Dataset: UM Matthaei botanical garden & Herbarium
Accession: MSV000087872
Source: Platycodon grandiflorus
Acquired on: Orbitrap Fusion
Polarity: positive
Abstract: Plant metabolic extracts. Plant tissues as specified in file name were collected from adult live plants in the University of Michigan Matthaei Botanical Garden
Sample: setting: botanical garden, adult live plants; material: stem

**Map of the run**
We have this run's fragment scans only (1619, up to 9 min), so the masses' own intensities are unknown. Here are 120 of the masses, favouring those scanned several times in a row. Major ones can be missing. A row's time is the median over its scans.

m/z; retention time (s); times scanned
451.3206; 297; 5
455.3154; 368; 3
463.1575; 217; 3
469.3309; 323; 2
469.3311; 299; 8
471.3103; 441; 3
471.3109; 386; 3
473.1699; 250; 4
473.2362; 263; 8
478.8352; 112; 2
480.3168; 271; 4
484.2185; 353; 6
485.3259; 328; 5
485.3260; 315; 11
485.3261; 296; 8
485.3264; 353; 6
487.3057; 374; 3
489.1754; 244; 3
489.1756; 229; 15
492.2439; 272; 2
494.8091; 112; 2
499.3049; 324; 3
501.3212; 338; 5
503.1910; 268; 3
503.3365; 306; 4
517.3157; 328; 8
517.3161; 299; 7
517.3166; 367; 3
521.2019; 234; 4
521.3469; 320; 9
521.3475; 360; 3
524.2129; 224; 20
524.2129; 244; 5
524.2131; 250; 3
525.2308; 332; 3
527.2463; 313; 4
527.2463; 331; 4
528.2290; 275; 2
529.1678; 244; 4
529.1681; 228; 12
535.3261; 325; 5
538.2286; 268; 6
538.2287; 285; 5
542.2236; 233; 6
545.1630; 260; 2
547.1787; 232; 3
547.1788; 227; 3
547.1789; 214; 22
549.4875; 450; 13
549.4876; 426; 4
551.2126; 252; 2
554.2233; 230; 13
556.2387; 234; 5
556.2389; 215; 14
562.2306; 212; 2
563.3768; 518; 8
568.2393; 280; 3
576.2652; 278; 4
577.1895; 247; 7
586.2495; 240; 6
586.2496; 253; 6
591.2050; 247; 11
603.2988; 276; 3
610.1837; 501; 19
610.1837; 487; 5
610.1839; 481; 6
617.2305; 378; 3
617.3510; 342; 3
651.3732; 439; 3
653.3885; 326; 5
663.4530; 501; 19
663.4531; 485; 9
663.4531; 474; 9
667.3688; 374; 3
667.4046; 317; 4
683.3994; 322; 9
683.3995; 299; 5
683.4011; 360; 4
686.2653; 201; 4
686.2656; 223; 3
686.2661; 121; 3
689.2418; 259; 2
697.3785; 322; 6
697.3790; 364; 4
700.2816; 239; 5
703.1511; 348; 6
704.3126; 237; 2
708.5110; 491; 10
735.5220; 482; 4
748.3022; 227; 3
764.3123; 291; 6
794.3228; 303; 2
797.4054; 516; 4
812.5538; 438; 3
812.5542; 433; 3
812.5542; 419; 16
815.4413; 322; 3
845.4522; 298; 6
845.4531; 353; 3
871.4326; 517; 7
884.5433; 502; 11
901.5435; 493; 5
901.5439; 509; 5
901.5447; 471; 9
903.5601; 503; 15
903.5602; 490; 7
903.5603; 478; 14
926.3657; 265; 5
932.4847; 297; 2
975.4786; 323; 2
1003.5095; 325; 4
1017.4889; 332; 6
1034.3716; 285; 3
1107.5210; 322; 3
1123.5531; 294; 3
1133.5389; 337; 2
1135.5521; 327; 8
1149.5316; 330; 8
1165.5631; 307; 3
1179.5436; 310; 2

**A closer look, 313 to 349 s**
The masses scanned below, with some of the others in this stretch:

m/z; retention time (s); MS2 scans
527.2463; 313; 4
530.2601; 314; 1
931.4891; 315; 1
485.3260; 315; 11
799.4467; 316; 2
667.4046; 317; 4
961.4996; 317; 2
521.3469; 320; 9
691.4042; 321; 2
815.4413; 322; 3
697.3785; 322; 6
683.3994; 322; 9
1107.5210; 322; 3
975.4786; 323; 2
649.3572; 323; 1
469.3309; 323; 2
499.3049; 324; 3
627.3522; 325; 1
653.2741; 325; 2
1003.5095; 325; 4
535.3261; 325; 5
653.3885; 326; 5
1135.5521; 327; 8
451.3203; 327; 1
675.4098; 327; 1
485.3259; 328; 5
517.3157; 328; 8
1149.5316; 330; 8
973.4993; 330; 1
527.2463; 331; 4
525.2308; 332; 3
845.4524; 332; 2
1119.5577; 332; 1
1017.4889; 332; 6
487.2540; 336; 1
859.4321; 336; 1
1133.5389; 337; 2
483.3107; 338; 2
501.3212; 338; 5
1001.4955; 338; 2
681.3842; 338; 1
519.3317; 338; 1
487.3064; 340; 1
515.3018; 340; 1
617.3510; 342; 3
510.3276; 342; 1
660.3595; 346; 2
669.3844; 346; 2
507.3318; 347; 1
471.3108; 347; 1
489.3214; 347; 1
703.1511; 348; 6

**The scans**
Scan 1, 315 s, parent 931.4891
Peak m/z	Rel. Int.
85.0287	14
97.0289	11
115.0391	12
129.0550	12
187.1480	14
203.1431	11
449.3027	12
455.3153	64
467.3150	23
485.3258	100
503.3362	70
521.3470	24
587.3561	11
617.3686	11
Ion C46H75O19+, likely [M+H]+ of C46H74O19; structure open.

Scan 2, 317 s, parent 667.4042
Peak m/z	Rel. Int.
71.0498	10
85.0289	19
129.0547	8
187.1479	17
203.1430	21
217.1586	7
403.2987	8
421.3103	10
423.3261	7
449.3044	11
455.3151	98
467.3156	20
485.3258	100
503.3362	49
Ion C36H59O11+, likely [M+H]+ of C36H58O11; structure open.

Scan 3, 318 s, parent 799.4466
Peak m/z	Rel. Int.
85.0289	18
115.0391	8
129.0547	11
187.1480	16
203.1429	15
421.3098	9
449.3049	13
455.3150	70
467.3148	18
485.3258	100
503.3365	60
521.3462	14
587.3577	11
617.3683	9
Ion C41H67O15+, likely [M+H]+ of C41H66O15; structure open.

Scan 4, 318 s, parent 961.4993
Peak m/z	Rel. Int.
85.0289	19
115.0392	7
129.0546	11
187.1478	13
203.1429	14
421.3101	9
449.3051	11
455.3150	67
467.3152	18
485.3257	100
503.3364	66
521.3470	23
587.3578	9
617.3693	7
[M+H]+ of C47H76O20; a weak lead is Platycoside F, CC1OC(OC2C(OC(=O)C34CCC(C)(C)CC3C3=CCC5C6(C)CC(O)C(OC7OC(CO)C(O)C(O)C7O)C(CO)(CO)C6CCC5(C)C3(C)CC4O)OCC(O)C2O)C(O)C(O)C1O or something close to it.

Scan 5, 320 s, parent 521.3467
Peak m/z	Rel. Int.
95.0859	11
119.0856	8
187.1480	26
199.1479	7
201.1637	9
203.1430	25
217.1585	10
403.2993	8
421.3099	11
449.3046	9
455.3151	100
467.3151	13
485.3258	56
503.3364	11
C30H48O7, [M+H]+: Platicodigenin or an isomer (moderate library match). CC1(C)CCC2(C(=O)O)C(O)CC3(C)C(=CCC4C5(C)CC(O)C(O)C(CO)(CO)C5CCC43C)C2C1

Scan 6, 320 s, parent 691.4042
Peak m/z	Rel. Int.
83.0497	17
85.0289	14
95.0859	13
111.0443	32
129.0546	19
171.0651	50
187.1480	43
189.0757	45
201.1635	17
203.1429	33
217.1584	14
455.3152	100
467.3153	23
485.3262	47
Ion C38H59O11+, likely [M+H]+ of C38H58O11; structure open.

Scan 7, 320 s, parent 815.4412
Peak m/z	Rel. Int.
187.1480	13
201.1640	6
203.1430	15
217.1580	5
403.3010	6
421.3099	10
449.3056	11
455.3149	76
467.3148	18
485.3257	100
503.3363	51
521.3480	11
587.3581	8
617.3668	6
Ion C41H67O16+, likely [M+H]+ of C41H66O16; structure open.

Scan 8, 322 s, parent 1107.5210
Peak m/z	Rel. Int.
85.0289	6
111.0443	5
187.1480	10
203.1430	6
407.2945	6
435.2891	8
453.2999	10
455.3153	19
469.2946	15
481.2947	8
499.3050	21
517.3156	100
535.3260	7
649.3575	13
Ion C52H83O25+, likely [M+H]+ of C52H82O25; structure open.
Chance of each structure for C52H82O25 [M+H]+: CC1OC(OC2C(OC(=O)C34CCC(C)(C)CC3C3=CCC5C6(C)CC(O)C(OC7OC(CO)C(O)C(O)C7O)C(CO)(C(=O)O)C6CCC5(C)C3(C)CC4O)OCC(O)C2O)C(O)C(O)C1OC1OCC(O)C(O)C1O, p=0.10 | something else, p=0.90

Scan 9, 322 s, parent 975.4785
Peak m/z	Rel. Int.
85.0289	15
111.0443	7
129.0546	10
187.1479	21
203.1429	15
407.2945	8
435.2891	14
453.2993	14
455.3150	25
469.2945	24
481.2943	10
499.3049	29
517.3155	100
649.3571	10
Ion C47H75O21+, likely [M+H]+ of C47H74O21; structure open. A better scan would help confirm this.

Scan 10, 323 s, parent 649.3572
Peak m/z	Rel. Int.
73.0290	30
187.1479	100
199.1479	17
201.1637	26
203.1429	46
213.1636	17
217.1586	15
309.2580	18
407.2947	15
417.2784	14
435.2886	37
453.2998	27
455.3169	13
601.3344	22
Ion C35H53O11+, likely [M+H]+ of C35H52O11; structure open.

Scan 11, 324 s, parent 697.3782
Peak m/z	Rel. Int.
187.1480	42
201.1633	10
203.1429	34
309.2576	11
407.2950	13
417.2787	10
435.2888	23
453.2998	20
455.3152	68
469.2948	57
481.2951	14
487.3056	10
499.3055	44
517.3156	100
Ion C36H57O13+, likely [M+H]+ of C36H56O13; structure open.

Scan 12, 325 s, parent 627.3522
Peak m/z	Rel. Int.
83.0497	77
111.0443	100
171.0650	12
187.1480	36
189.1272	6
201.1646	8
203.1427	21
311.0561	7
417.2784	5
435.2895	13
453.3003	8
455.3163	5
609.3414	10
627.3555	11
Composition C36H51O9+; not identified further.

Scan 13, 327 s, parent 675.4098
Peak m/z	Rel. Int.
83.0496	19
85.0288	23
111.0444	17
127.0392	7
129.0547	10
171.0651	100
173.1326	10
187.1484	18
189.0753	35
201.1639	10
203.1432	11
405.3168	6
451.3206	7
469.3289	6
Ion C38H59O10+, likely [M+H]+ of C38H58O10; structure open.

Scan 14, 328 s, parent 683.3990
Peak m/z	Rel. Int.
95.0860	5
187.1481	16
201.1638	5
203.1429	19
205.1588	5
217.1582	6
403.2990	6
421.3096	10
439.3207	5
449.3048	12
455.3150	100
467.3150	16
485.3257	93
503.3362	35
Ion C36H59O12+, likely [M+H]+ of C36H58O12; structure open.

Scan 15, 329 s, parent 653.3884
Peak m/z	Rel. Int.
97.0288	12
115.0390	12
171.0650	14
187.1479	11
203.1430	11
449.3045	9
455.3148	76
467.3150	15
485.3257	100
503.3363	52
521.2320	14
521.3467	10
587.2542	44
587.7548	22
Ion C35H57O11+, likely [M+H]+ of C35H56O11; structure open.

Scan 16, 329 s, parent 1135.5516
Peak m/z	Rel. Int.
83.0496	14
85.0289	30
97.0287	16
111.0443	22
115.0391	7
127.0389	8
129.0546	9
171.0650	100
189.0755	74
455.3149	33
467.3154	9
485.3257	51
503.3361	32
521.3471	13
[M+H]+ of C54H86O25; a weak lead is CC(=O)OC1C(O)C(OC2C(OC(=O)C34CCC(C)(C)CC3C3=CCC5C6(C)CC(O)C(OC7OC(CO)C(O)C(O)C7O)C(CO)(CO)C6CCC5(C)C3(C)CC4O)OCC(O)C2O)OC(C)C1OC1OCC(O)C(O)C1O or something close to it. Class: Prenol lipids.

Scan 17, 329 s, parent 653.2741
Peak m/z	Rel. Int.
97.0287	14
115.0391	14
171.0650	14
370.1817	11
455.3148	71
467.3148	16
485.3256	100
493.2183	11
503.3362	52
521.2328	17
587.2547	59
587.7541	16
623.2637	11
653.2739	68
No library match. Formula: undetermined. Precursor loses CH2O to 623.2637, C5H8O4 to 521.2328. Low-mass fragments fit 115.0391 C5H7O3+, 97.0287 C5H5O2+.

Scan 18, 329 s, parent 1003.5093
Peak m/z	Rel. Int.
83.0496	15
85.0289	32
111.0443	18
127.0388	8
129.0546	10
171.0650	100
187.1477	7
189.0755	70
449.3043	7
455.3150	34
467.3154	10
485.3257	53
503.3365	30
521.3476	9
Composition C49H79O21+; not identified further.

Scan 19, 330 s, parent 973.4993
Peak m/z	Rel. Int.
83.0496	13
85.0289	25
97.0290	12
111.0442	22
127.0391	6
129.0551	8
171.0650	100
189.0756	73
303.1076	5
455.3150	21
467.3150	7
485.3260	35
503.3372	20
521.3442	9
Ion C48H77O20+, likely [M+H]+ of C48H76O20; structure open.

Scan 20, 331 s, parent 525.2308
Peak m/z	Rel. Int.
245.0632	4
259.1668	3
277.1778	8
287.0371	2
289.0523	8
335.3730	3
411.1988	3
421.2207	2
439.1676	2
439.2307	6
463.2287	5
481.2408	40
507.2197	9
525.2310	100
Ion C24H38NaO11+, likely [M+Na]+ of C24H38O11; structure open. A better scan would help confirm this.

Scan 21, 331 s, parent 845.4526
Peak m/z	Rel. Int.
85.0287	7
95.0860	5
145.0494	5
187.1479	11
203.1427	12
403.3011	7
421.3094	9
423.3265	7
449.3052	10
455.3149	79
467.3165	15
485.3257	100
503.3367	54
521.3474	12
Ion C42H69O17+, likely [M+H]+ of C42H68O17; structure open.
Chance of each structure for C42H68O17 [M+H]+: Platycoside K, CC1(C)CCC2(C(=O)O)C(O)CC3(C)C(=CCC4C5(C)CC(O)C(OC6OC(CO)C(O)C(OC7OC(CO)C(O)C(O)C7O)C6O)C(CO)(CO)C5CCC43C)C2C1, p=0.24 | CC1(C)CCC2(C(=O)O)C(O)CC3(C)C(=CCC4C5(C)CC(O)C(OC6OC(CO)C(O)C(O)C6OC6OC(CO)C(O)C(O)C6O)C(CO)(CO)C5CCC43C)C2C1, p=0.07 | something else, p=0.69

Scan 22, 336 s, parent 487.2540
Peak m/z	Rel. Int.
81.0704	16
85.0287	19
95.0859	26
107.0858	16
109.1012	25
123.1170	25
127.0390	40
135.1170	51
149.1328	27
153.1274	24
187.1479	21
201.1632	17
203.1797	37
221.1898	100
Composition C24H39O10+; not identified further.

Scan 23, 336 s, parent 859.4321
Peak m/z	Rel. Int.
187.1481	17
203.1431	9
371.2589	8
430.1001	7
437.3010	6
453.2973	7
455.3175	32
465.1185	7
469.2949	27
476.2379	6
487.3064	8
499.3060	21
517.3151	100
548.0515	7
Best ion formula, uncertain: C42H67O18+.

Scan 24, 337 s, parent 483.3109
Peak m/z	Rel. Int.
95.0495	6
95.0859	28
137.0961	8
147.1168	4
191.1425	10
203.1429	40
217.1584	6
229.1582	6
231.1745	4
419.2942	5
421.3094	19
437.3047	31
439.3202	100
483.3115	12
Best ion formula, uncertain: C30H43O5+.

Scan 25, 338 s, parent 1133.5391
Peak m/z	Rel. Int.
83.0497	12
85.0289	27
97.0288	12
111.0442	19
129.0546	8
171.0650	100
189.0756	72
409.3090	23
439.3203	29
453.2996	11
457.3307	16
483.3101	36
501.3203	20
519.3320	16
[M+H]+ of C54H84O25; a weak lead is Ageratoside A4, CC(=O)OC1C(C)OC(OC2C(OC(=O)C34CCC(C)(C)CC3C3=CCC5C6(C)CC(O)C(OC7OC(CO)C(O)C(O)C7O)C(C)(C(=O)O)C6CCC5(C)C3(C)CC4O)OCC(O)C2O)C(O)C1OC1OCC(O)C(O)C1O or something close to it.

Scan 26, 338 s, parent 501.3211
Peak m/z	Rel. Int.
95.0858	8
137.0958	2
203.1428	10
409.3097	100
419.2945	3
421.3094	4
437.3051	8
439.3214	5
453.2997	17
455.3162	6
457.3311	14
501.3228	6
Composition C30H45O6+; not identified further.

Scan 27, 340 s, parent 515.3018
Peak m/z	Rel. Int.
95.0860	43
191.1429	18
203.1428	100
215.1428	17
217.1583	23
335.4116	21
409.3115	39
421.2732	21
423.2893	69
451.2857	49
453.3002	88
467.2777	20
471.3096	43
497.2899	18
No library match. Ranked ion formulas (unconfirmed): C30H43O7+, score 0.81. Precursor loses H2O to 497.2899, CH2O2 + H2O to 451.2857. Low-mass fragments fit 95.0860 C7H11+.

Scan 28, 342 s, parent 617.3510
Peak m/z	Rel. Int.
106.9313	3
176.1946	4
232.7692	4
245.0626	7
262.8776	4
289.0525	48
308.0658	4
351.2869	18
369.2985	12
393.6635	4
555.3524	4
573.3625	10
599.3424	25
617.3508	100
Ion C29H54NaO12+, likely [M+Na]+ of C29H54O12; structure open.

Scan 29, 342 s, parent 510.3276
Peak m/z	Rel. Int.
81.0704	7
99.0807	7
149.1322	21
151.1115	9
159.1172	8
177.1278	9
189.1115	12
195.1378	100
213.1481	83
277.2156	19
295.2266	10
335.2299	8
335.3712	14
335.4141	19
Ion C24H48NO10+, likely [M+NH4]+ of C24H44O10; structure open. Class: Fatty Acyls.

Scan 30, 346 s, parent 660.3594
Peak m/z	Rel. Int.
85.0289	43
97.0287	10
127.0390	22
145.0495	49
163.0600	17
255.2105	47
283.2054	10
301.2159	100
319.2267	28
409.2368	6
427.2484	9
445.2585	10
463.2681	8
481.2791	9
[M+NH4]+ of C32H50O13; a weak lead is Steviolbioside, C=C1CC23CCC4C(C)(C(=O)O)CCCC4(C)C2CCC1(OC1OC(CO)C(O)C(O)C1OC1OC(CO)C(O)C(O)C1O)C3 or something close to it.
Chance of each structure for C32H50O13 [M+NH4]+: Steviolbioside, C=C1CC23CCC4C(C)(C(=O)O)CCCC4(C)C2CCC1(OC1OC(CO)C(O)C(O)C1OC1OC(CO)C(O)C(O)C1O)C3, p=0.24 | something else, p=0.76

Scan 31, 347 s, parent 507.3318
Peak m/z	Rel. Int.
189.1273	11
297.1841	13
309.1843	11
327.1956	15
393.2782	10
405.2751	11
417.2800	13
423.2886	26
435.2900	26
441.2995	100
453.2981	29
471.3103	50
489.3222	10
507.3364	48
Ion C29H47O7+, likely [M+H]+ of C29H46O7; structure open.

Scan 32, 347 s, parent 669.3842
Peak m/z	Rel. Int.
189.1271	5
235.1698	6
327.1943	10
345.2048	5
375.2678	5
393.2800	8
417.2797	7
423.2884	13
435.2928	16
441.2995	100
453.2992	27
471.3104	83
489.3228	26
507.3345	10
Ion C35H57O12+, likely [M+H]+ of C35H56O12; structure open.

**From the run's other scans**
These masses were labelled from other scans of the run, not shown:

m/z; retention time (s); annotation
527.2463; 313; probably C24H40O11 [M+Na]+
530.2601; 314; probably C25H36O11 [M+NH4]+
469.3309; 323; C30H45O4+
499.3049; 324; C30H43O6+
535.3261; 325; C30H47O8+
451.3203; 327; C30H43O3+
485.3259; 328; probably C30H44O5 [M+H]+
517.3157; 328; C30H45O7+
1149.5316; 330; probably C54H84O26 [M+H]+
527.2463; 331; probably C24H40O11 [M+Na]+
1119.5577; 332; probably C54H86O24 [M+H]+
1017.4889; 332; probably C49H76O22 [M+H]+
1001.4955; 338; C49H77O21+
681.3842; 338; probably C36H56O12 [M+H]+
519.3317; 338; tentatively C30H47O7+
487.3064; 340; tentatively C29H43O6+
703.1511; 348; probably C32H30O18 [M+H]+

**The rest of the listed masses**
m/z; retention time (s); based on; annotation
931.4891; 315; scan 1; probably C46H74O19 [M+H]+
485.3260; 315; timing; probably [M+H-2H2O]+ of the molecule that gives 521.3469 (tentatively Platicodigenin or an isomer)
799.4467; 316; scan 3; probably C41H66O15 [M+H]+
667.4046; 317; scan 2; probably C36H58O11 [M+H]+
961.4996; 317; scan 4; tentatively Platycoside F or an isomer, C47H76O20 [M+H]+
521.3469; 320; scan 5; tentatively Platicodigenin or an isomer, C30H48O7 [M+H]+
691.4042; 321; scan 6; probably C38H58O11 [M+H]+
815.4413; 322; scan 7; probably C41H66O16 [M+H]+
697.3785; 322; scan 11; probably C36H56O13 [M+H]+
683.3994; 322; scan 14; probably C36H58O12 [M+H]+
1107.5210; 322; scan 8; probably C52H82O25 [M+H]+
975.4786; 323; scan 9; probably C47H74O21 [M+H]+
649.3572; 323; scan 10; probably C35H52O11 [M+H]+
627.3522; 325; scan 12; C36H51O9+
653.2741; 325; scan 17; no label
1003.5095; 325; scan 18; C49H79O21+
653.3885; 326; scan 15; probably C35H56O11 [M+H]+
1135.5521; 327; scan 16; tentatively CC(=O)OC1C(O)C(OC2C(OC(=O)C34CCC(C)(C)CC3C3=CCC5C6(C)CC(O)C(OC7OC(CO)C(O)C(O)C7O)C(CO)(CO)C6CCC5(C)C3(C)CC4O)OCC(O)C2O)OC(C)C1OC1OCC(O)C(O)C1O or an isomer, C54H86O25 [M+H]+
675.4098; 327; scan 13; probably C38H58O10 [M+H]+
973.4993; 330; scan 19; probably C48H76O20 [M+H]+
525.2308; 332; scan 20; probably C24H38O11 [M+Na]+
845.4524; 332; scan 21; probably C42H68O17 [M+H]+
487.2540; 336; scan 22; C24H39O10+
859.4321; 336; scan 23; tentatively C42H67O18+
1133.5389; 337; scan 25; tentatively Ageratoside A4 or an isomer, C54H84O25 [M+H]+
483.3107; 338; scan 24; tentatively C30H43O5+
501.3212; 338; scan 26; C30H45O6+
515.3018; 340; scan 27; no label
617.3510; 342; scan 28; probably C29H54O12 [M+Na]+
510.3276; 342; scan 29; probably C24H44O10 [M+NH4]+
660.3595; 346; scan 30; tentatively Steviolbioside or an isomer, C32H50O13 [M+NH4]+
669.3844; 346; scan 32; probably C35H56O12 [M+H]+
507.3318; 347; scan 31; probably C29H46O7 [M+H]+
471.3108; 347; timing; probably [M+H-2H2O]+ of the molecule that gives 507.3318 (C29H46O7)
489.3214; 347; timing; probably [M+H-H2O]+ of the molecule that gives 507.3318 (C29H46O7)

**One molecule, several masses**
- At 320 s, 2 masses probably come from one molecule, tentatively Platicodigenin or an isomer (C30H48O7): 521.3469 [M+H]+ and 485.3260 [M+H-2H2O]+.
- At 347 s, 3 masses probably come from one molecule, C29H46O7: 507.3318 [M+H]+, 489.3214 [M+H-H2O]+ and 471.3108 [M+H-2H2O]+.